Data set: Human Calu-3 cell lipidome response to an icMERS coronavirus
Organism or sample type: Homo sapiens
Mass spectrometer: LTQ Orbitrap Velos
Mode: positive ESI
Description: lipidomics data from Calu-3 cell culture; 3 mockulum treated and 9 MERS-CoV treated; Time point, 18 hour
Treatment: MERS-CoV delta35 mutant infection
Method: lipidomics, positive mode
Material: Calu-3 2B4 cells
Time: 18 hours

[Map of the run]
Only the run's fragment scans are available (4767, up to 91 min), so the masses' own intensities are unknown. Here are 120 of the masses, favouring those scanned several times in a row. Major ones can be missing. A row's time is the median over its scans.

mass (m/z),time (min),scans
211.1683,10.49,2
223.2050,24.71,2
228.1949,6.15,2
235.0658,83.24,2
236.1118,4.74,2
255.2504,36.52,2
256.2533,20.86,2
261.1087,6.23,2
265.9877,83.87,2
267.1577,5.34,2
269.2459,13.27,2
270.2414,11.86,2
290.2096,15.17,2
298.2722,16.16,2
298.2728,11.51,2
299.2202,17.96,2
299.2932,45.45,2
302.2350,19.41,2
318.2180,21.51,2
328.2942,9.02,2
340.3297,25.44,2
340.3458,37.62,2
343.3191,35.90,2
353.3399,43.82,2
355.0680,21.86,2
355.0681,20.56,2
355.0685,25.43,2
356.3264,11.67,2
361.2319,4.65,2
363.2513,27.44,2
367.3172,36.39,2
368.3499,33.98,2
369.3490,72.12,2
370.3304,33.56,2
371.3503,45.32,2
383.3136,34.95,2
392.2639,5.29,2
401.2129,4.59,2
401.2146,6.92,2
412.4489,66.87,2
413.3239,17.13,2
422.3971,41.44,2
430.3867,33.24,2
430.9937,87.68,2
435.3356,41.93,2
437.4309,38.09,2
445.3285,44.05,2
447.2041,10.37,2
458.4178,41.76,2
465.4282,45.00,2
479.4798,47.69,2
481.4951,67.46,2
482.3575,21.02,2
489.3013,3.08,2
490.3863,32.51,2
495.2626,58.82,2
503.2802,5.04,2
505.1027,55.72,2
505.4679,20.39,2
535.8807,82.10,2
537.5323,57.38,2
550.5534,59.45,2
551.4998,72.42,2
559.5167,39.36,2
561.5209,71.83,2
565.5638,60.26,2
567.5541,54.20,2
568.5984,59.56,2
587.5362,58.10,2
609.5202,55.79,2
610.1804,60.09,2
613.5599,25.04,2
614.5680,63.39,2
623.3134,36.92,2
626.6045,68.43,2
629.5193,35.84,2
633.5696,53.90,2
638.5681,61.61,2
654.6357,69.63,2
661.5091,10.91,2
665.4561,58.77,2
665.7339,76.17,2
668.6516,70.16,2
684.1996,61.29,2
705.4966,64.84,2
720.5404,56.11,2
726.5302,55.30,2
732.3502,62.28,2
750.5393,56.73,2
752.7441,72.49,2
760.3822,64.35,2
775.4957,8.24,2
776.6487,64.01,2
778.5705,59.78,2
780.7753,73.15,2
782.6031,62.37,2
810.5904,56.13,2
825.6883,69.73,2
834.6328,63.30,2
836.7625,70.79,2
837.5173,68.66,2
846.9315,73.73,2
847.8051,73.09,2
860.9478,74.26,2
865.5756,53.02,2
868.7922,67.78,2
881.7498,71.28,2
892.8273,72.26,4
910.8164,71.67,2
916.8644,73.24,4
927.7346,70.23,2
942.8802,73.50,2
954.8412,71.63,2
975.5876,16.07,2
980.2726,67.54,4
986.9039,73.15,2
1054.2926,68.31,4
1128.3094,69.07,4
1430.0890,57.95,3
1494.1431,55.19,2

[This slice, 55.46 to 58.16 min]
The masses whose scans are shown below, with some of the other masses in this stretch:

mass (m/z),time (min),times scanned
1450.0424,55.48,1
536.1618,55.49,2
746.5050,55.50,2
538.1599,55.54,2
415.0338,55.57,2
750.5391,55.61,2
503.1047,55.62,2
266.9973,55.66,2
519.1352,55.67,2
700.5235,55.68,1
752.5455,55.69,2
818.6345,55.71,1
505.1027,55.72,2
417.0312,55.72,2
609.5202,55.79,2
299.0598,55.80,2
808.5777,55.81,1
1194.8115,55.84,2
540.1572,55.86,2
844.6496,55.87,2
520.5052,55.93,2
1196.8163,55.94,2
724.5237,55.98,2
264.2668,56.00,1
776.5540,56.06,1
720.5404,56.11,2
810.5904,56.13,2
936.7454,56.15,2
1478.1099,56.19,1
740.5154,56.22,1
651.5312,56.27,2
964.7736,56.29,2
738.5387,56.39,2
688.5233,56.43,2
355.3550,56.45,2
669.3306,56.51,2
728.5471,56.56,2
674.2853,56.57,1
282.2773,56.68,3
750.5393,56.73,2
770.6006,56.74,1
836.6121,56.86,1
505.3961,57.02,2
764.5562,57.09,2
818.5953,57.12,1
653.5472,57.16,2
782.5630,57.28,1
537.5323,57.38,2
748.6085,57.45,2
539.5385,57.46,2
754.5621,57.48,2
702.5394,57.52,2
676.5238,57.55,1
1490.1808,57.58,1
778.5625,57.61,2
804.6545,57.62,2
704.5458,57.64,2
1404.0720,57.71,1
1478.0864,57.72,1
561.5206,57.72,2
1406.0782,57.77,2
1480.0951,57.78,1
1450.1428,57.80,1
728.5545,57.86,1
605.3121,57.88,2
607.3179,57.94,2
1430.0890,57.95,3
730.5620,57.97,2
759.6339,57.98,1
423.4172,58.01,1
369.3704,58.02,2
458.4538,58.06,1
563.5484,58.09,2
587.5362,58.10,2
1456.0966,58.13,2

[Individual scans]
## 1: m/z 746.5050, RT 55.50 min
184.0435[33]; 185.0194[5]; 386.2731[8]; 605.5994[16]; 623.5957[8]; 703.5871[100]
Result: Best ion formula, uncertain: C41H74NNaO7P+. A better scan would help confirm this. Some main peaks are unassigned, so the spectrum may be mixed.

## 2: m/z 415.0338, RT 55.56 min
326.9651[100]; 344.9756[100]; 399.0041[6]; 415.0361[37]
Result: Reads as inorganic or metal-containing ion.

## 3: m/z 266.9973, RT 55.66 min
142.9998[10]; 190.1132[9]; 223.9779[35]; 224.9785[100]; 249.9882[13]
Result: Reads as inorganic or metal-containing ion. A better scan would help confirm this.

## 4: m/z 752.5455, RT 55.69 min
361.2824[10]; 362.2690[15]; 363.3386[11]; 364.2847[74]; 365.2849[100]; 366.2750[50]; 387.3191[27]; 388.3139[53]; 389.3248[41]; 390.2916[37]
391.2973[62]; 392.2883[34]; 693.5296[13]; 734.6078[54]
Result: Best ion formula, uncertain: C43H77NO7P+. The selected precursor is its M+2 isotope peak.

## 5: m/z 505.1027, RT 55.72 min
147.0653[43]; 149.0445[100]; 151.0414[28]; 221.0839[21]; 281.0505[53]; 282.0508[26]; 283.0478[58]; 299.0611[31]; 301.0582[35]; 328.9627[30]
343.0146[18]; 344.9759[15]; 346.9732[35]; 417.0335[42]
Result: By mass alone: 149.0445 C5H9O5+, 147.0653 C6H11O4+. No formula scored well. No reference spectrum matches.

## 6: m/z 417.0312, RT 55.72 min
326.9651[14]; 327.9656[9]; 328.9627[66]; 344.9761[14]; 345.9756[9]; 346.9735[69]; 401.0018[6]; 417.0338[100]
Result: Reads as inorganic or metal-containing ion.

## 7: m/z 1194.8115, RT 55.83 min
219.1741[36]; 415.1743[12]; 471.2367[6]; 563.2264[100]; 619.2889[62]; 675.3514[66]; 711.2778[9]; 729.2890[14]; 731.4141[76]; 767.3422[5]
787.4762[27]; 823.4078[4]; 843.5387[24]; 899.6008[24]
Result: Best ion formula, uncertain: C73H112NO12+.
Peak assignments:
  m/z 219.1741 C15H23O+
  m/z 415.1743 C23H27O7+
  m/z 471.2367 C27H35O7+
  m/z 675.3514 C40H51O9+
  m/z 729.2890 C41H45O12+
  m/z 731.4141 C44H59O9+
  m/z 787.4762 C48H67O9+
  m/z 843.5387 C52H75O9+
  m/z 899.6008 C56H83O9+

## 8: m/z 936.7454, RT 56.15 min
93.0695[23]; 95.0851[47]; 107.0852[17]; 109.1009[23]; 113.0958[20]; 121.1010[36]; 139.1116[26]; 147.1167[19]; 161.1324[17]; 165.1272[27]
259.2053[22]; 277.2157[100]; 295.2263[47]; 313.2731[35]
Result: Best ion formula, uncertain: C55H102NO10+.
Peak assignments:
  m/z 93.0695 C7H9+
  m/z 95.0851 C7H11+
  m/z 107.0852 C8H11+
  m/z 109.1009 C8H13+
  m/z 113.0958 C7H13O+
  m/z 121.1010 C9H13+
  m/z 139.1116 C9H15O+
  m/z 147.1167 C11H15+
  m/z 161.1324 C12H17+
  m/z 165.1272 C11H17O+
  m/z 259.2053 C18H27O+
  m/z 277.2157 C18H29O2+
  m/z 295.2263 C18H31O3+
  m/z 313.2731 C19H37O3+

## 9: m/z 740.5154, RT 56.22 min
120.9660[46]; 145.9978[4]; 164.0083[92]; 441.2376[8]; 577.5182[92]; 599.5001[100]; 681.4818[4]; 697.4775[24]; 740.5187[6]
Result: Likely formula C39H76NO8P ([M+Na]+, ion C39H76NNaO8P+). Class: Glycerophospholipids.
Peak assignments:
  m/z 145.9978 C2H6NNaO3P+
  m/z 164.0083 C2H8NNaO4P+
  m/z 441.2376 C21H39NaO6P+
  m/z 599.5001 C37H68NaO4+
  m/z 697.4775 C37H71NaO8P+ loss of C2H5N
  m/z 740.5187 C39H76NNaO8P+ precursor

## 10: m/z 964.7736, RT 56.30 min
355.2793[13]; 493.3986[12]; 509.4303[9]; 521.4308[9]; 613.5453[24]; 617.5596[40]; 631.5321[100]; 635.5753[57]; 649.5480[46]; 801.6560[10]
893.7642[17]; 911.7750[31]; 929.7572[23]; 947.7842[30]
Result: Best ion formula, uncertain: C57H106NO10+. A better scan would help confirm this.

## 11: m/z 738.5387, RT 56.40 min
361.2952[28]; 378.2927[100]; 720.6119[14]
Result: Composition C42H77NO7P+; not identified further. Class: Glycerophospholipids. A better scan would help confirm this.

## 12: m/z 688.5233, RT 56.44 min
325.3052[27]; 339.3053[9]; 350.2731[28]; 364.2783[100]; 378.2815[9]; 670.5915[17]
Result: Composition C38H75NO7P+; not identified further. A better scan would help confirm this.

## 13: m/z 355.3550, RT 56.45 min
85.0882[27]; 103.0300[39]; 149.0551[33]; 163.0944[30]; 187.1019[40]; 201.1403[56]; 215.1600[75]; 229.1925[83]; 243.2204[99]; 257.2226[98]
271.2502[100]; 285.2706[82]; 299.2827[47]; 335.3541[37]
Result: Composition C23H47O2+; not identified further. A better scan would help confirm this. Some main peaks are unassigned, so the spectrum may be mixed.

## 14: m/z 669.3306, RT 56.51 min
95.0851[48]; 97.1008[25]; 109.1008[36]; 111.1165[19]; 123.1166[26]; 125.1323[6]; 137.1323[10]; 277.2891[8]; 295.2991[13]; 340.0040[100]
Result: By mass alone: 137.1323 C10H17+, 125.1323 C9H17+, 123.1166 C9H15+, 111.1165 C8H15+, 109.1008 C8H13+, 97.1008 C7H13+, 95.0851 C7H11+. No formula scored well. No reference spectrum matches.

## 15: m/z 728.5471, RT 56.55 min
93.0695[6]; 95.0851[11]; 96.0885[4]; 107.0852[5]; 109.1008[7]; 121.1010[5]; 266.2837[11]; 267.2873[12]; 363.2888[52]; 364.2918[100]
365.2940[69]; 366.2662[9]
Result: By mass alone: 121.1010 C9H13+, 109.1008 C8H13+, 95.0851 C7H11+, 93.0695 C7H9+. No formula scored well. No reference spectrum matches.

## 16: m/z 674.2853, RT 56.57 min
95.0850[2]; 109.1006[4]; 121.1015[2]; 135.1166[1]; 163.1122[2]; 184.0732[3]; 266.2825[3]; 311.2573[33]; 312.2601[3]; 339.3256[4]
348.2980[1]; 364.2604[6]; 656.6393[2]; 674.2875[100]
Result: By mass alone: 121.1015 C9H13+, 109.1006 C8H13+, 95.0850 C7H11+. No formula scored well. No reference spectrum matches.

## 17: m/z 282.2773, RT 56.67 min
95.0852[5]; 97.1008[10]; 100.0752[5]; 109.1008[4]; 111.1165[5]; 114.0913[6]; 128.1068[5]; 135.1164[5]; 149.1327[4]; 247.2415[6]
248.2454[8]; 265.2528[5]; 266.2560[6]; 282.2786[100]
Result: A weak lead: FA 18:1 amide, C18H35NO, [M+H]+.
Peak assignments:
  m/z 95.0852 C7H11+
  m/z 97.1008 C7H13+
  m/z 100.0752 C5H10NO+
  m/z 109.1008 C8H13+
  m/z 111.1165 C8H15+
  m/z 114.0913 C6H12NO+
  m/z 128.1068 C7H14NO+
  m/z 135.1164 C10H15+
  m/z 149.1327 C11H17+
  m/z 247.2415 C18H31+ loss of H2O + NH3
  m/z 265.2528 C18H33O+ loss of NH3
  m/z 282.2786 C18H36NO+ precursor

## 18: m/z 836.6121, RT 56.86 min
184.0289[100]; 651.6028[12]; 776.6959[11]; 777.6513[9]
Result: Best ion formula, uncertain: C48H87NO8P+.
Peak assignments:
  m/z 184.0289 C8H9O3P+•

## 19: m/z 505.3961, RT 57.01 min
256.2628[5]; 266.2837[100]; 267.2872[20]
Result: Best ion formula, uncertain: C30H53N2O4+. A better scan would help confirm this.
Peak assignments:
  m/z 256.2628 C16H34NO+
  m/z 266.2837 C18H36N+

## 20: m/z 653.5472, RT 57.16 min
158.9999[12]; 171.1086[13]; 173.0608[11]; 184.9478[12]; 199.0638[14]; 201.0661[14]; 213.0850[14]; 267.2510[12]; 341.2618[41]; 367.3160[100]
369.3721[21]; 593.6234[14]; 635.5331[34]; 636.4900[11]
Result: Composition C43H73O4+; not identified further. A better scan would help confirm this. Some main peaks are unassigned, so the spectrum may be mixed.

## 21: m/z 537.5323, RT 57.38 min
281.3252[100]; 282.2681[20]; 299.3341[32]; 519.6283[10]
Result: Best ion formula, uncertain: C34H69N2O2+. A better scan would help confirm this. Some main peaks are unassigned, so the spectrum may be mixed.

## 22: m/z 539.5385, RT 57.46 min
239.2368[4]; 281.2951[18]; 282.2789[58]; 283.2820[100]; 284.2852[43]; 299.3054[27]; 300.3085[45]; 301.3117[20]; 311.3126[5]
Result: Best ion formula, uncertain: C34H69N2O2+. The selected precursor is its M+2 isotope peak.

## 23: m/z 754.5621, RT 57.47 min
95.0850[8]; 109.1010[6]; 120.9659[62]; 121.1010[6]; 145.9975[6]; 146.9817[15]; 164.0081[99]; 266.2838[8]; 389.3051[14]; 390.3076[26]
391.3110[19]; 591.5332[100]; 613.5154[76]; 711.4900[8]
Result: By mass alone: 121.1010 C9H13+, 109.1010 C8H13+, 95.0850 C7H11+. No formula scored well. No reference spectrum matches.

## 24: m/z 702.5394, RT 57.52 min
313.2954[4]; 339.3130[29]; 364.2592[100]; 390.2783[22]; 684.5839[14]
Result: Best ion formula, uncertain: C39H77NO7P+. Class: Glycerophospholipids.
Peak assignments:
  m/z 364.2592 C18H39NO4P+

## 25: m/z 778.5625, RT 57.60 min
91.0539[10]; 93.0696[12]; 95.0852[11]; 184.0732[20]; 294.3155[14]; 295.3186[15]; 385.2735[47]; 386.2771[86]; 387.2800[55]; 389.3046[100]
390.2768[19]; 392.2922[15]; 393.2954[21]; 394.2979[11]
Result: By mass alone: 95.0852 C7H11+, 93.0696 C7H9+, 91.0539 C7H7+. No formula scored well. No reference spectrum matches.

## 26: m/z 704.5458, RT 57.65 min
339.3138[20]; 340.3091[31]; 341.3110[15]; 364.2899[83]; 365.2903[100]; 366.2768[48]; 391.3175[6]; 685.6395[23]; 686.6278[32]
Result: Best ion formula, uncertain: C39H77NO7P+. The selected precursor is its M+2 isotope peak.

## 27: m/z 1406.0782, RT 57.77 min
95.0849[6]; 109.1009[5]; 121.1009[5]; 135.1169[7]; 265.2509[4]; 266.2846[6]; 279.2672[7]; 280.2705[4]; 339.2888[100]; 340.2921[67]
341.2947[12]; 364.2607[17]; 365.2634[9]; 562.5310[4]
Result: By mass alone: 135.1169 C10H15+, 95.0849 C7H11+. No formula scored well. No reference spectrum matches.

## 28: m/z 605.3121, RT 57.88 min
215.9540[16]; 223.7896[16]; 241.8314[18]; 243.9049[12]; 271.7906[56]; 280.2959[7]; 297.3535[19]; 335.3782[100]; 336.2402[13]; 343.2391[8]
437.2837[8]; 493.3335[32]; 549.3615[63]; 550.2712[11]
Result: Composition C33H51O6P2+; not identified further. A better scan would help confirm this. Some main peaks are unassigned, so the spectrum may be mixed.

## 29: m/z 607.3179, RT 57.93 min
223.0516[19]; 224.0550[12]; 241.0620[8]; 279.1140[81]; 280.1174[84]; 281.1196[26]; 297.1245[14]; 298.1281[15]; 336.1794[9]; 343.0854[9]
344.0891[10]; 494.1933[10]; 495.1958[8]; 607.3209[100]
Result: Best ion formula, uncertain: C33H51O6P2+. The selected precursor is its M+2 isotope peak.

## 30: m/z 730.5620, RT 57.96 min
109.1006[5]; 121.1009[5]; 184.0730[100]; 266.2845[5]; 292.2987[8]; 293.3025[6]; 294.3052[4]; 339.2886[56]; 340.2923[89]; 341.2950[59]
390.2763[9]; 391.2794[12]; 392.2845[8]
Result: A weak lead: PE O-36:3, C41H78NO7P, [M+H]+. The selected precursor is its M+2 isotope peak.

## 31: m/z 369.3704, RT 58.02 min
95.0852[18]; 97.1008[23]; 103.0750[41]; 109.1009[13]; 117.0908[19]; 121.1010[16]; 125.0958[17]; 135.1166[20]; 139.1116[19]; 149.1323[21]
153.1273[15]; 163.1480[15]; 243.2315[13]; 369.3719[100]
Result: Best ion formula, uncertain: C24H49O2+. Class: Fatty Acyls.
Peak assignments:
  m/z 95.0852 C7H11+
  m/z 97.1008 C7H13+
  m/z 103.0750 C5H11O2+
  m/z 109.1009 C8H13+
  m/z 117.0908 C6H13O2+
  m/z 121.1010 C9H13+
  m/z 125.0958 C8H13O+
  m/z 135.1166 C10H15+
  m/z 139.1116 C9H15O+
  m/z 149.1323 C11H17+
  m/z 153.1273 C10H17O+
  m/z 163.1480 C12H19+
  m/z 243.2315 C15H31O2+
  m/z 369.3719 C24H49O2+ precursor

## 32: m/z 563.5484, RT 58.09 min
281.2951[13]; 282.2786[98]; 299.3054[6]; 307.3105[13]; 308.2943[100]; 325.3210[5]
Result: Best ion formula, uncertain: C36H71N2O2+. Another ion of the same compound would help confirm this.
Peak assignments:
  m/z 281.2951 C18H37N2+
  m/z 282.2786 C18H36NO+
  m/z 299.3054 C18H39N2O+
  m/z 307.3105 C20H39N2+
  m/z 308.2943 C20H38NO+
  m/z 325.3210 C20H41N2O+

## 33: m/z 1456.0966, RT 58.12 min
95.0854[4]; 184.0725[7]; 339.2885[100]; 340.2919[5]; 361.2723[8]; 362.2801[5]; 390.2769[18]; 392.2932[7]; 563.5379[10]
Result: Probably PE O-36:3, C41H78NO7P, as [2M+H]+. Another ion of the same compound would help confirm this.
Peak assignments:
  m/z 95.0854 C7H11+
  m/z 184.0725 C5H15NO4P+
  m/z 339.2885 C21H39O3+
  m/z 361.2723 C23H37O3+
  m/z 362.2801 C19H41NO3P+
  m/z 390.2769 C20H41NO4P+

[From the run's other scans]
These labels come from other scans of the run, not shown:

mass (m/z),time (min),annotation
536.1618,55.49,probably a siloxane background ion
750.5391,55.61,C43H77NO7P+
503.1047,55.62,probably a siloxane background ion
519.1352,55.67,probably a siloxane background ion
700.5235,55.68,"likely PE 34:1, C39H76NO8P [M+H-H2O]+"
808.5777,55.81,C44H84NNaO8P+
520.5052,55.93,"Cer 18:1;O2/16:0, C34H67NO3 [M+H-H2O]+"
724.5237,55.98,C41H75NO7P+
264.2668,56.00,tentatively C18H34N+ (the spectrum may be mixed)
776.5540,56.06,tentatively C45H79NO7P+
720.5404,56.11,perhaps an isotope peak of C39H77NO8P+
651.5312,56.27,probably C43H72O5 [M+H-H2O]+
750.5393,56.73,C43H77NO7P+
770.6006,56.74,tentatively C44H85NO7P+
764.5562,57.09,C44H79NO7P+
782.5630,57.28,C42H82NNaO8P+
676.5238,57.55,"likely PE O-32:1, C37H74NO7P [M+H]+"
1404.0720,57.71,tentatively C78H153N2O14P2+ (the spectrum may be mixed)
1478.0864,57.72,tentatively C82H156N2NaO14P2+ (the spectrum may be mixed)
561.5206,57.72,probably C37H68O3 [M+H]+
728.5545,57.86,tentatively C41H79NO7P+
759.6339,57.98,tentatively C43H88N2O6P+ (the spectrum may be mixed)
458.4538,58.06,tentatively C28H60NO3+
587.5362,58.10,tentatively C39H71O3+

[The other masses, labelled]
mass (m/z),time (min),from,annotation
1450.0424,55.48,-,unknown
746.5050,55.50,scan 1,tentatively C41H74NNaO7P+ (the spectrum may be mixed)
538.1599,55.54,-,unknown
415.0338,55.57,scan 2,probably an inorganic or metal-containing ion
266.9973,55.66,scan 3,probably an inorganic or metal-containing ion
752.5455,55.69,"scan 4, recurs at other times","perhaps an isotope peak of C43H77NO7P+ (perhaps background, or a peak's tail)"
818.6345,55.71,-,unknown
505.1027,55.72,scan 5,unknown
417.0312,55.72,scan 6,probably an inorganic or metal-containing ion
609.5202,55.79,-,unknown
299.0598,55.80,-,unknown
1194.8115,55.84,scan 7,tentatively C73H112NO12+
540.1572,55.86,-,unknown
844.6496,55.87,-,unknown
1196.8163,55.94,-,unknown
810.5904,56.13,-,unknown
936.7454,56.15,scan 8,tentatively C55H102NO10+
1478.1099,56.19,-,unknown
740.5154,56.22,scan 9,probably C39H76NO8P [M+Na]+
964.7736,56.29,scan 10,tentatively C57H106NO10+
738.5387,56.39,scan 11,probably C42H77NO7P+
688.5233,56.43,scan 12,probably C38H75NO7P+
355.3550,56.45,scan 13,probably C23H47O2+ (the spectrum may be mixed)
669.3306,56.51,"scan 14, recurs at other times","unknown (perhaps background, or a peak's tail)"
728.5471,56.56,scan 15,unknown
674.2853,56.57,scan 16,unknown
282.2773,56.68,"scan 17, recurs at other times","tentatively FA 18:1 amide, C18H35NO [M+H]+, usually a lab contaminant (perhaps background, or a peak's tail)"
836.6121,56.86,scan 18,tentatively C48H87NO8P+
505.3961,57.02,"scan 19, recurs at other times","tentatively C30H53N2O4+ (perhaps background, or a peak's tail)"
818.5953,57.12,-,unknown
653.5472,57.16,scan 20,probably C43H73O4+ (the spectrum may be mixed)
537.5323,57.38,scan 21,tentatively C34H69N2O2+ (the spectrum may be mixed)
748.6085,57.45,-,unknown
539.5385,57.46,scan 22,perhaps an isotope peak of C34H69N2O2+
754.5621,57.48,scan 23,unknown
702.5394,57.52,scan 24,tentatively C39H77NO7P+
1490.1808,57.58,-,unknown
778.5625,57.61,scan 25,unknown
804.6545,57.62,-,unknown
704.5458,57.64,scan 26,perhaps an isotope peak of C39H77NO7P+
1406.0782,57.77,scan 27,unknown
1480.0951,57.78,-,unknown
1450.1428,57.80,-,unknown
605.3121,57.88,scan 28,probably C33H51O6P2+ (the spectrum may be mixed)
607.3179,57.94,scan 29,perhaps an isotope peak of C33H51O6P2+
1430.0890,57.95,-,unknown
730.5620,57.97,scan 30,perhaps an isotope peak of C41H79NO7P+
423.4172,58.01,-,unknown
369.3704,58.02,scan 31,tentatively C24H49O2+
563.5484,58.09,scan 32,tentatively C36H71N2O2+
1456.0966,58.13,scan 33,"likely PE O-36:3, C41H78NO7P [2M+H]+"